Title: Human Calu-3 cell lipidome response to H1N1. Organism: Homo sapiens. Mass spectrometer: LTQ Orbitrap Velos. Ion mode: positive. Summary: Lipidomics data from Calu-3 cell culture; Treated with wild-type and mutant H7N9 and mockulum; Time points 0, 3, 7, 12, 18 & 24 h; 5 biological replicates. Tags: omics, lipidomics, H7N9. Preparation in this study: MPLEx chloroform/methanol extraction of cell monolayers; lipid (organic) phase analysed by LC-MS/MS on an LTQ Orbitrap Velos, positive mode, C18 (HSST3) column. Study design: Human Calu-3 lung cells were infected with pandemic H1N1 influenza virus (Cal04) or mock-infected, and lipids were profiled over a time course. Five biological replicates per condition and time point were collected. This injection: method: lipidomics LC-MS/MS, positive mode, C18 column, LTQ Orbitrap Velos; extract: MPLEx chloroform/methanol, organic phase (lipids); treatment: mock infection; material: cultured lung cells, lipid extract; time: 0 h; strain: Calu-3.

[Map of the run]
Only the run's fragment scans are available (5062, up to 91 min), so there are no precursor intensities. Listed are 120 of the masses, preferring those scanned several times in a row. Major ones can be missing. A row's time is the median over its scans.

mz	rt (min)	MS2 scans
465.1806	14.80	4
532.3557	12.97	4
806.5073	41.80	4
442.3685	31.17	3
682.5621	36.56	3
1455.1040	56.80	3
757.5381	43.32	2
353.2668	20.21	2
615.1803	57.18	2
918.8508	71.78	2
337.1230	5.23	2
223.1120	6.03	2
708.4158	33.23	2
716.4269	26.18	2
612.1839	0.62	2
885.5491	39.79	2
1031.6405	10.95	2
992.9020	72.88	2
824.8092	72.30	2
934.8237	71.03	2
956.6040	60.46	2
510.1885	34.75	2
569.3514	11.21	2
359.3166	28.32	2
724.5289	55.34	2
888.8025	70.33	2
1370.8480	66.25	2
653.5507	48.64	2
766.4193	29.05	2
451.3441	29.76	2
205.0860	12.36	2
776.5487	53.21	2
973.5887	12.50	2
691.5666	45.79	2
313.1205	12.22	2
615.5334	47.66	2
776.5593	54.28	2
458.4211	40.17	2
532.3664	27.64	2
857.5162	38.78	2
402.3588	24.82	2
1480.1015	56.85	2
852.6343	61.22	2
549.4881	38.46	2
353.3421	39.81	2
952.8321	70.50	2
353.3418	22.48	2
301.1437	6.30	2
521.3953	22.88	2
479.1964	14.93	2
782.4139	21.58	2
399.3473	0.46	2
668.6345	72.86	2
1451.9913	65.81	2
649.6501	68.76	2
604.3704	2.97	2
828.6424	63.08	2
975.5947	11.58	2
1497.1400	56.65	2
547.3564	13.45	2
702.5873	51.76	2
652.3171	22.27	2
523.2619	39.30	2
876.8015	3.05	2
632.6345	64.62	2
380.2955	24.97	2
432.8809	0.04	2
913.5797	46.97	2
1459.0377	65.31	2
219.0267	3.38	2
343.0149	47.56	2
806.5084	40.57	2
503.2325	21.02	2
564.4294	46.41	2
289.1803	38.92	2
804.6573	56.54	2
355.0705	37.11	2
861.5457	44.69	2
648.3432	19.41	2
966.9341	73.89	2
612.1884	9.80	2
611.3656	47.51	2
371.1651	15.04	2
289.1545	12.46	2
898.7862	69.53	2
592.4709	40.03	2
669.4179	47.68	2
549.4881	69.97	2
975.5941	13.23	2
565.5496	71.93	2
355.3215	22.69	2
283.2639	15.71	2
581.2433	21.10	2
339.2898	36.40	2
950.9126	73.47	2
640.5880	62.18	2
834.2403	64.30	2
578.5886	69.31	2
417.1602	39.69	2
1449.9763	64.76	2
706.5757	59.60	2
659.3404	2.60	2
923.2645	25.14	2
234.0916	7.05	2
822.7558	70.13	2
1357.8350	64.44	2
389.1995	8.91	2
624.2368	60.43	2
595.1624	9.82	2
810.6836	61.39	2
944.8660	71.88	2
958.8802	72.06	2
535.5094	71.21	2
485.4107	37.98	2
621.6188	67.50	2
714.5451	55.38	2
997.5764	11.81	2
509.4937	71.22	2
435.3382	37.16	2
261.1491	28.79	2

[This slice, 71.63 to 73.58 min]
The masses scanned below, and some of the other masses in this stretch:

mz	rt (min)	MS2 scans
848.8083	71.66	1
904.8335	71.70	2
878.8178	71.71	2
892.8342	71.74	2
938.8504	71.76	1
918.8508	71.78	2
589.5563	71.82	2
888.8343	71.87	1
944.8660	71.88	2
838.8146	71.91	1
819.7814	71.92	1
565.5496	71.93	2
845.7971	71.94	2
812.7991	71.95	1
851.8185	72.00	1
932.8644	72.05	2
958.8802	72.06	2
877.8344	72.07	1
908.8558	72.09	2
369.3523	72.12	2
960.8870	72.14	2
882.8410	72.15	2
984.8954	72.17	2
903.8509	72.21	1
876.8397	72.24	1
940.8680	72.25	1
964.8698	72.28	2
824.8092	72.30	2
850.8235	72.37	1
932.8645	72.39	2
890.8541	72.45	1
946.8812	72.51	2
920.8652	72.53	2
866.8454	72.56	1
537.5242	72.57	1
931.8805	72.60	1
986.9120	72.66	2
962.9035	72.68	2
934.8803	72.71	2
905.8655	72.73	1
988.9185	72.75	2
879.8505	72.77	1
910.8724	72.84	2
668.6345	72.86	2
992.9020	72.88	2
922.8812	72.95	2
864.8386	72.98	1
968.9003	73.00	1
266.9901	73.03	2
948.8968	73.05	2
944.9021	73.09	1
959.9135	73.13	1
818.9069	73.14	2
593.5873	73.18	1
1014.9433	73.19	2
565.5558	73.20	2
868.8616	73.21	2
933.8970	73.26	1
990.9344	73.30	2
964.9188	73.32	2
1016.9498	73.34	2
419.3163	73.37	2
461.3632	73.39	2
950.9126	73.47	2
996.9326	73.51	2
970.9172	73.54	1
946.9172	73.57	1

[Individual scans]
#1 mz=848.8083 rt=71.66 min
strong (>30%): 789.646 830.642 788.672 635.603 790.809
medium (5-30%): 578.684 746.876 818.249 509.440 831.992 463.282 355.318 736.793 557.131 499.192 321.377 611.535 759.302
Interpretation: Ion formula probably C54H106NO5+.

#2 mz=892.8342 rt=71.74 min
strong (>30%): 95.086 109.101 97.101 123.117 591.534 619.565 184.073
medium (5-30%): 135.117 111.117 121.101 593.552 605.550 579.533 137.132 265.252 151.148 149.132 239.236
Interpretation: [M+NH4]+ of TG 53:1, C56H106O6 (rule-based lipid annotation).
Annotated peaks: 619.565 = C40H75O4+ | 605.550 = C39H73O4+ | 593.552 = C38H73O4+ | 591.534 = C38H71O4+ | 579.533 = C37H71O4+ | 265.252 = C18H33O+ | 239.236 = C16H31O+ | 151.148 = C11H19+ | 149.132 = C11H17+ | 137.132 = C10H17+ | 135.117 = C10H15+ | 123.117 = C9H15+ | 121.101 = C9H13+ | 111.117 = C8H15+ | 109.101 = C8H13+ | 97.101 = C7H13+ | 95.086 = C7H11+

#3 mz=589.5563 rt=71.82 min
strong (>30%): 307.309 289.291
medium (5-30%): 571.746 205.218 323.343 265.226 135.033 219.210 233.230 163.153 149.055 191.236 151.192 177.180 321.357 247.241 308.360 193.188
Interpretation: Ion formula probably C39H73O3+.

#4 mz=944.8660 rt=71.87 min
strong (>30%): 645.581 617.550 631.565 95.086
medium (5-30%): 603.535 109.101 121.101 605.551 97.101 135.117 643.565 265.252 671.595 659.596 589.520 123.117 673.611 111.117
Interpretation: [M+NH4]+ of TG 57:3, C60H110O6 (rule-based lipid annotation).
Annotated peaks: 673.611 = C44H81O4+ | 671.595 = C44H79O4+ | 659.596 = C43H79O4+ | 645.581 = C42H77O4+ | 643.565 = C42H75O4+ | 631.565 = C41H75O4+ | 617.550 = C40H73O4+ | 605.551 = C39H73O4+ | 603.535 = C39H71O4+ | 589.520 = C38H69O4+ | 265.252 = C18H33O+ | 135.117 = C10H15+ | 123.117 = C9H15+ | 121.101 = C9H13+ | 111.117 = C8H15+ | 109.101 = C8H13+ | 97.101 = C7H13+ | 95.086 = C7H11+

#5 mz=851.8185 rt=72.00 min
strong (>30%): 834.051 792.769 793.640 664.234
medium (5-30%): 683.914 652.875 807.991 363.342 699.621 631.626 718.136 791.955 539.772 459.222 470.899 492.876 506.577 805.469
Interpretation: Ion formula probably C53H107N2O5+. This ion alone may not settle the call.

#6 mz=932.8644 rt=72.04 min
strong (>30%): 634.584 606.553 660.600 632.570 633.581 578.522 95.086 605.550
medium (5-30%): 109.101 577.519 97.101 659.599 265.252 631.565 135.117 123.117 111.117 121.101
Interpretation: [M+NH4]+ of TG 56:2, C59H110O6 (rule-based lipid annotation).
Annotated peaks: 659.599 = C43H79O4+ | 633.581 = C41H77O4+ | 631.565 = C41H75O4+ | 605.550 = C39H73O4+ | 577.519 = C37H69O4+ | 265.252 = C18H33O+ | 135.117 = C10H15+ | 123.117 = C9H15+ | 121.101 = C9H13+ | 111.117 = C8H15+ | 109.101 = C8H13+ | 97.101 = C7H13+ | 95.086 = C7H11+

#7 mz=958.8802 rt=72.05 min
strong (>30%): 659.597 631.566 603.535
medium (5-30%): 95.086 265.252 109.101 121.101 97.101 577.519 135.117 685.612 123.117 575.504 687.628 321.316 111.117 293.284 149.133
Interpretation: triacylglycerol; TG 58:3; C61H112O6; [M+NH4]+.
Annotated peaks: 687.628 = C45H83O4+ | 685.612 = C45H81O4+ | 659.597 = C43H79O4+ | 631.566 = C41H75O4+ | 603.535 = C39H71O4+ | 577.519 = C37H69O4+ | 575.504 = C37H67O4+ | 321.316 = C22H41O+ | 293.284 = C20H37O+ | 265.252 = C18H33O+ | 149.133 = C11H17+ | 135.117 = C10H15+ | 123.117 = C9H15+ | 121.101 = C9H13+ | 111.117 = C8H15+ | 109.101 = C8H13+ | 97.101 = C7H13+ | 95.086 = C7H11+

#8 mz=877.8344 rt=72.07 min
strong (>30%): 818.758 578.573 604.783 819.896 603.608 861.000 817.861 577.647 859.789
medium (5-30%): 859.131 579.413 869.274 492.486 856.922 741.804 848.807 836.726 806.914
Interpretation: Ion formula probably C55H109N2O5+. This ion alone may not settle the call.

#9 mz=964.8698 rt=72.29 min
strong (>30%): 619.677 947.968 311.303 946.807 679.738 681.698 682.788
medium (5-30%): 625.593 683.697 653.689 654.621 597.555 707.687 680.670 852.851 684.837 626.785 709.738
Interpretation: Ion formula probably C63H114NO5+. A better scan would help confirm this.

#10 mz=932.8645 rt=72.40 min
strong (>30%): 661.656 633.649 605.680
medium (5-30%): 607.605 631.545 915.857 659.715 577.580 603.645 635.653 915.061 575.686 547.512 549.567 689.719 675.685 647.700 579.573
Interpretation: Ion formula probably C59H114NO6+.

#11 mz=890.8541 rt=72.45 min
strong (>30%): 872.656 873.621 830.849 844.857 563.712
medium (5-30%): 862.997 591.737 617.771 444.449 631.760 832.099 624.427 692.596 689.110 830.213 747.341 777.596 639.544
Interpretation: Ion formula probably C57H112NO5+. A better scan would help confirm this.

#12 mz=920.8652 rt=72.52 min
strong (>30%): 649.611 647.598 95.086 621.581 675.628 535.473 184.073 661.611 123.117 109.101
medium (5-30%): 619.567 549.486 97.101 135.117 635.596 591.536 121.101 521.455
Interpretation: Level 3: TG 55:1 | C58H110O6 | [M+NH4]+.
Annotated peaks: 675.628 = C44H83O4+ | 661.611 = C43H81O4+ | 649.611 = C42H81O4+ | 647.598 = C42H79O4+ | 635.596 = C41H79O4+ | 621.581 = C40H77O4+ | 619.567 = C40H75O4+ | 591.536 = C38H71O4+ | 549.486 = C35H65O4+ | 535.473 = C34H63O4+ | 521.455 = C33H61O4+ | 135.117 = C10H15+ | 123.117 = C9H15+ | 121.101 = C9H13+ | 109.101 = C8H13+ | 97.101 = C7H13+ | 95.086 = C7H11+

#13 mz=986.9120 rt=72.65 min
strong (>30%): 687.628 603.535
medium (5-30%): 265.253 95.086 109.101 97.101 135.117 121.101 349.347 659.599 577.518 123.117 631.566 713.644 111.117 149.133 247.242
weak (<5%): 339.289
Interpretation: [M+NH4]+ of TG 60:3, C63H116O6 (rule-based lipid annotation). Only the total of carbons and double bonds is known.
Annotated peaks: 713.644 = C47H85O4+ | 687.628 = C45H83O4+ | 659.599 = C43H79O4+ | 631.566 = C41H75O4+ | 603.535 = C39H71O4+ | 577.518 = C37H69O4+ | 349.347 = C24H45O+ | 339.289 = C21H39O3+ | 265.253 = C18H33O+ | 247.242 = C18H31+ | 149.133 = C11H17+ | 135.117 = C10H15+ | 123.117 = C9H15+ | 121.101 = C9H13+ | 111.117 = C8H15+ | 109.101 = C8H13+ | 97.101 = C7H13+ | 95.086 = C7H11+

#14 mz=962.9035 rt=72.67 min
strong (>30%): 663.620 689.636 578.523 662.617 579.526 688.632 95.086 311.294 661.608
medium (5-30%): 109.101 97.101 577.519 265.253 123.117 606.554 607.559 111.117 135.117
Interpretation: By mass alone: 135.117 C10H15+, 123.117 C9H15+, 111.117 C8H15+, 109.101 C8H13+, 97.101 C7H13+, 95.086 C7H11+.

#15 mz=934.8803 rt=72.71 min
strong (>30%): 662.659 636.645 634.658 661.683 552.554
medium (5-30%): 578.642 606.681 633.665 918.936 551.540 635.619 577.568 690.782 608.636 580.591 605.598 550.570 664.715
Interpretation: Ion formula C59H116NO6+; adduct and structure open.

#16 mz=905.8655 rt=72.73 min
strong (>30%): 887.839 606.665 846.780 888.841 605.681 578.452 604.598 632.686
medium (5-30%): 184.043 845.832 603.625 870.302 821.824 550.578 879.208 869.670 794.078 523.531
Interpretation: Ion formula probably C57H113N2O5+. This ion alone may not settle the call.

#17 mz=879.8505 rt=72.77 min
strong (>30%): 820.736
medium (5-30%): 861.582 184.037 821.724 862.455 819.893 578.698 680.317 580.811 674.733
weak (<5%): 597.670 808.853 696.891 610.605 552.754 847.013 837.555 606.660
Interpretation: Ion formula probably C55H111N2O5+. This ion alone may not settle the call.

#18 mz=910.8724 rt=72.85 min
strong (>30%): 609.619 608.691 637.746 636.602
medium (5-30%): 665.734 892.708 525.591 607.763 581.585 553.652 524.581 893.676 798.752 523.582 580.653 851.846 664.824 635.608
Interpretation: Ion formula probably C57H114NO6+. The selected precursor is its M+2 isotope peak.

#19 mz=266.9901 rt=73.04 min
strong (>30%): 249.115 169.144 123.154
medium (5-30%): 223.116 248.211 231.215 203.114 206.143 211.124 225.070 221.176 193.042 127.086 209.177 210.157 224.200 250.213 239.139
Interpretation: Likely inorganic or metal-containing ion. A better scan would help confirm this.

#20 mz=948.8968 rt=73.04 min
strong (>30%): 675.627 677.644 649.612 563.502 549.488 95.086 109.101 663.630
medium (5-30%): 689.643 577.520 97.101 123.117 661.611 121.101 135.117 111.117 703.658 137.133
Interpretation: Lipid: TG 57:1 (C60H114O6, [M+NH4]+).
Annotated peaks: 703.658 = C46H87O4+ | 689.643 = C45H85O4+ | 677.644 = C44H85O4+ | 675.627 = C44H83O4+ | 663.630 = C43H83O4+ | 661.611 = C43H81O4+ | 649.612 = C42H81O4+ | 577.520 = C37H69O4+ | 563.502 = C36H67O4+ | 549.488 = C35H65O4+ | 137.133 = C10H17+ | 135.117 = C10H15+ | 123.117 = C9H15+ | 121.101 = C9H13+ | 111.117 = C8H15+ | 109.101 = C8H13+ | 97.101 = C7H13+ | 95.086 = C7H11+

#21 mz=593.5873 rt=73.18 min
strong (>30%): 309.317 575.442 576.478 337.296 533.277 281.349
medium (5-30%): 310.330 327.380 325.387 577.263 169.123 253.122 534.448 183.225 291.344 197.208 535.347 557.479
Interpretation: Ion formula probably C39H77O3+. Much of the strong signal is not assigned to this ion.

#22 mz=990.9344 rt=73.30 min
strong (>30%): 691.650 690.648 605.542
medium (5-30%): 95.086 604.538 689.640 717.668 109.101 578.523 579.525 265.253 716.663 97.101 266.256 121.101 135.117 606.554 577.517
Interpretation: By mass alone: 135.117 C10H15+, 121.101 C9H13+, 109.101 C8H13+, 97.101 C7H13+, 95.086 C7H11+.

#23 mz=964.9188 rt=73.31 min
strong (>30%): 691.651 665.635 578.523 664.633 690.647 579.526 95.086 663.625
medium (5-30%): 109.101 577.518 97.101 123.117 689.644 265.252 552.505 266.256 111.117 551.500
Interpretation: By mass alone: 123.117 C9H15+, 111.117 C8H15+, 109.101 C8H13+, 97.101 C7H13+, 95.086 C7H11+.

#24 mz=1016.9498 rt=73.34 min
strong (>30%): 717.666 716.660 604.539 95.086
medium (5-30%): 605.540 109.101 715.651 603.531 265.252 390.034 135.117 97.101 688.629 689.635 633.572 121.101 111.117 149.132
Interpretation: Ion formula probably C65H124NO6+. The selected precursor is its M+2 isotope peak.

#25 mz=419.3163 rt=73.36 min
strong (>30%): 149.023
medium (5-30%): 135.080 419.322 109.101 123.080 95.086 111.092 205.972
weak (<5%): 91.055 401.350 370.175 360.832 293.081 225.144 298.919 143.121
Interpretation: Likely formula C26H42O4 ([M+H]+, ion C26H43O4+).
Annotated peaks: 149.023 = C8H5O3+ | 135.080 = C9H11O+ | 123.080 = C8H11O+ | 109.101 = C8H13+ | 95.086 = C7H11+ | 91.055 = C7H7+

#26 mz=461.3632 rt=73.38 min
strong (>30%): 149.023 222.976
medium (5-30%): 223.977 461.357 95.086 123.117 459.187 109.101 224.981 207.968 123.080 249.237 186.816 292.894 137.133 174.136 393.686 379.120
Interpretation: Ion formula probably C29H49O4+. A better scan would help confirm this.
Annotated peaks: 149.023 = C8H5O3+ | 137.133 = C10H17+ | 123.117 = C9H15+ | 123.080 = C8H11O+ | 109.101 = C8H13+ | 95.086 = C7H11+
Structure candidates for C29H48O4 [M+H]+, most likely first: 1-O-decyl 2-O-undecyl benzene-1,2-dicarboxylate, CCCCCCCCCCCOC(=O)c1ccccc1C(=O)OCCCCCCCCCC (11%) | none of these (89%)

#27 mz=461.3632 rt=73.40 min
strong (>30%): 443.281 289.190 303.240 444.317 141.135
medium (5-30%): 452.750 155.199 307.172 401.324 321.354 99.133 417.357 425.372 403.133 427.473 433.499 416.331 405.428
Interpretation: Ion formula probably C29H49O4+. A better scan would help confirm this. Much of the strong signal is not assigned to this ion.

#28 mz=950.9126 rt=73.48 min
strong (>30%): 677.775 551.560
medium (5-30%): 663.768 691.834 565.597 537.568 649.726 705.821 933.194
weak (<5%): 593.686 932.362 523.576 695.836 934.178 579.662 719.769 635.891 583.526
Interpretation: Ion formula probably C60H120NO6+.

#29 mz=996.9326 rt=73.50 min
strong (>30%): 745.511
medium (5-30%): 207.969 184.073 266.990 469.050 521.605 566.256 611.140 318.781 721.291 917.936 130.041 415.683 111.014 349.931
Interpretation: Ion formula probably C65H122NO5+. Much of the strong signal is not assigned to this ion.

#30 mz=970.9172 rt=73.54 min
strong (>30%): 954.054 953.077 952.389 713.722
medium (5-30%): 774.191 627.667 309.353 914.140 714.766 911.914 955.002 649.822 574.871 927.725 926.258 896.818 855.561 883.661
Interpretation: Ion formula probably C63H120NO5+.

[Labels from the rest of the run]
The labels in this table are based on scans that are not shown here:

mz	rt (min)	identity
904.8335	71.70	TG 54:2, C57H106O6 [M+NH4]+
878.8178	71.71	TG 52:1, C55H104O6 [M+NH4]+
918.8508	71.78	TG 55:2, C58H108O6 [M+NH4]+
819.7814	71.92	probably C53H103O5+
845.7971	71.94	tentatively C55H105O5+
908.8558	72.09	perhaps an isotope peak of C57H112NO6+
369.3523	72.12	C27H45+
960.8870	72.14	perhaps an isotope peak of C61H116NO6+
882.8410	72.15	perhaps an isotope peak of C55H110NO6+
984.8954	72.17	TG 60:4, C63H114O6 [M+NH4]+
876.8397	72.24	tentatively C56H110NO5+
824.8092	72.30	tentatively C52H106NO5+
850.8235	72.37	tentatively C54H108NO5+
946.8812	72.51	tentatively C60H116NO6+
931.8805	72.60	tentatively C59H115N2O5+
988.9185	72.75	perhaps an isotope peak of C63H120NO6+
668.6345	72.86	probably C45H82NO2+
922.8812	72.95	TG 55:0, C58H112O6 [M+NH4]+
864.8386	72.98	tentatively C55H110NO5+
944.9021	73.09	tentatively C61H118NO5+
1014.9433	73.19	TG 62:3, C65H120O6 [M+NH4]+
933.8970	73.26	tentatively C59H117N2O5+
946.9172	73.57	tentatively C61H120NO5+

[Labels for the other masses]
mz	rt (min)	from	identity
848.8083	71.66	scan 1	tentatively C54H106NO5+
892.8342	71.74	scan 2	TG 53:1, C56H106O6 [M+NH4]+
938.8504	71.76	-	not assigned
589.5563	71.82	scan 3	tentatively C39H73O3+
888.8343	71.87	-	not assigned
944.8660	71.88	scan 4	TG 57:3, C60H110O6 [M+NH4]+
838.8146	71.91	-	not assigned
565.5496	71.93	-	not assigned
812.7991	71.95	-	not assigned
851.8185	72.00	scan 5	tentatively C53H107N2O5+
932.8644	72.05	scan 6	TG 56:2, C59H110O6 [M+NH4]+
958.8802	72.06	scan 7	TG 58:3, C61H112O6 [M+NH4]+
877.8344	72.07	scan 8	tentatively C55H109N2O5+
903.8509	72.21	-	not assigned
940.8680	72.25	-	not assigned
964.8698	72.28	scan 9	tentatively C63H114NO5+
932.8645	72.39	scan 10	tentatively C59H114NO6+
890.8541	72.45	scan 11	tentatively C57H112NO5+
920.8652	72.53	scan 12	TG 55:1, C58H110O6 [M+NH4]+
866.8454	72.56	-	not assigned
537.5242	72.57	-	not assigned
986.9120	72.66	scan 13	TG 60:3, C63H116O6 [M+NH4]+
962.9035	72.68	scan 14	not assigned
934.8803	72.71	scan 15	probably C59H116NO6+
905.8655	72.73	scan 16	tentatively C57H113N2O5+
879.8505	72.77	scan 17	tentatively C55H111N2O5+
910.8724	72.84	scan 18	perhaps an isotope peak of C57H114NO6+
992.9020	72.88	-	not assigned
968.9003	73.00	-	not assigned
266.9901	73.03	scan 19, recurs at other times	probably an inorganic or metal-containing ion (perhaps background, or a peak's tail)
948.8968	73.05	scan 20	TG 57:1, C60H114O6 [M+NH4]+
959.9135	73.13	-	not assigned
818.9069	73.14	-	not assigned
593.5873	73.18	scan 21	tentatively C39H77O3+ (the spectrum may be mixed)
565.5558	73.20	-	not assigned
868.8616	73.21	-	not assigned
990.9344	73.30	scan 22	not assigned
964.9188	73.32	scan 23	not assigned
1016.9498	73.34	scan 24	perhaps an isotope peak of C65H124NO6+
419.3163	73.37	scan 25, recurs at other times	probably C26H42O4 [M+H]+ (perhaps background, or a peak's tail)
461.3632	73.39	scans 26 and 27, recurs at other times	tentatively C29H49O4+ (perhaps background, or a peak's tail)
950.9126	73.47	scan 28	tentatively C60H120NO6+
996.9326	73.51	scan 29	tentatively C65H122NO5+ (the spectrum may be mixed)
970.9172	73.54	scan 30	tentatively C63H120NO5+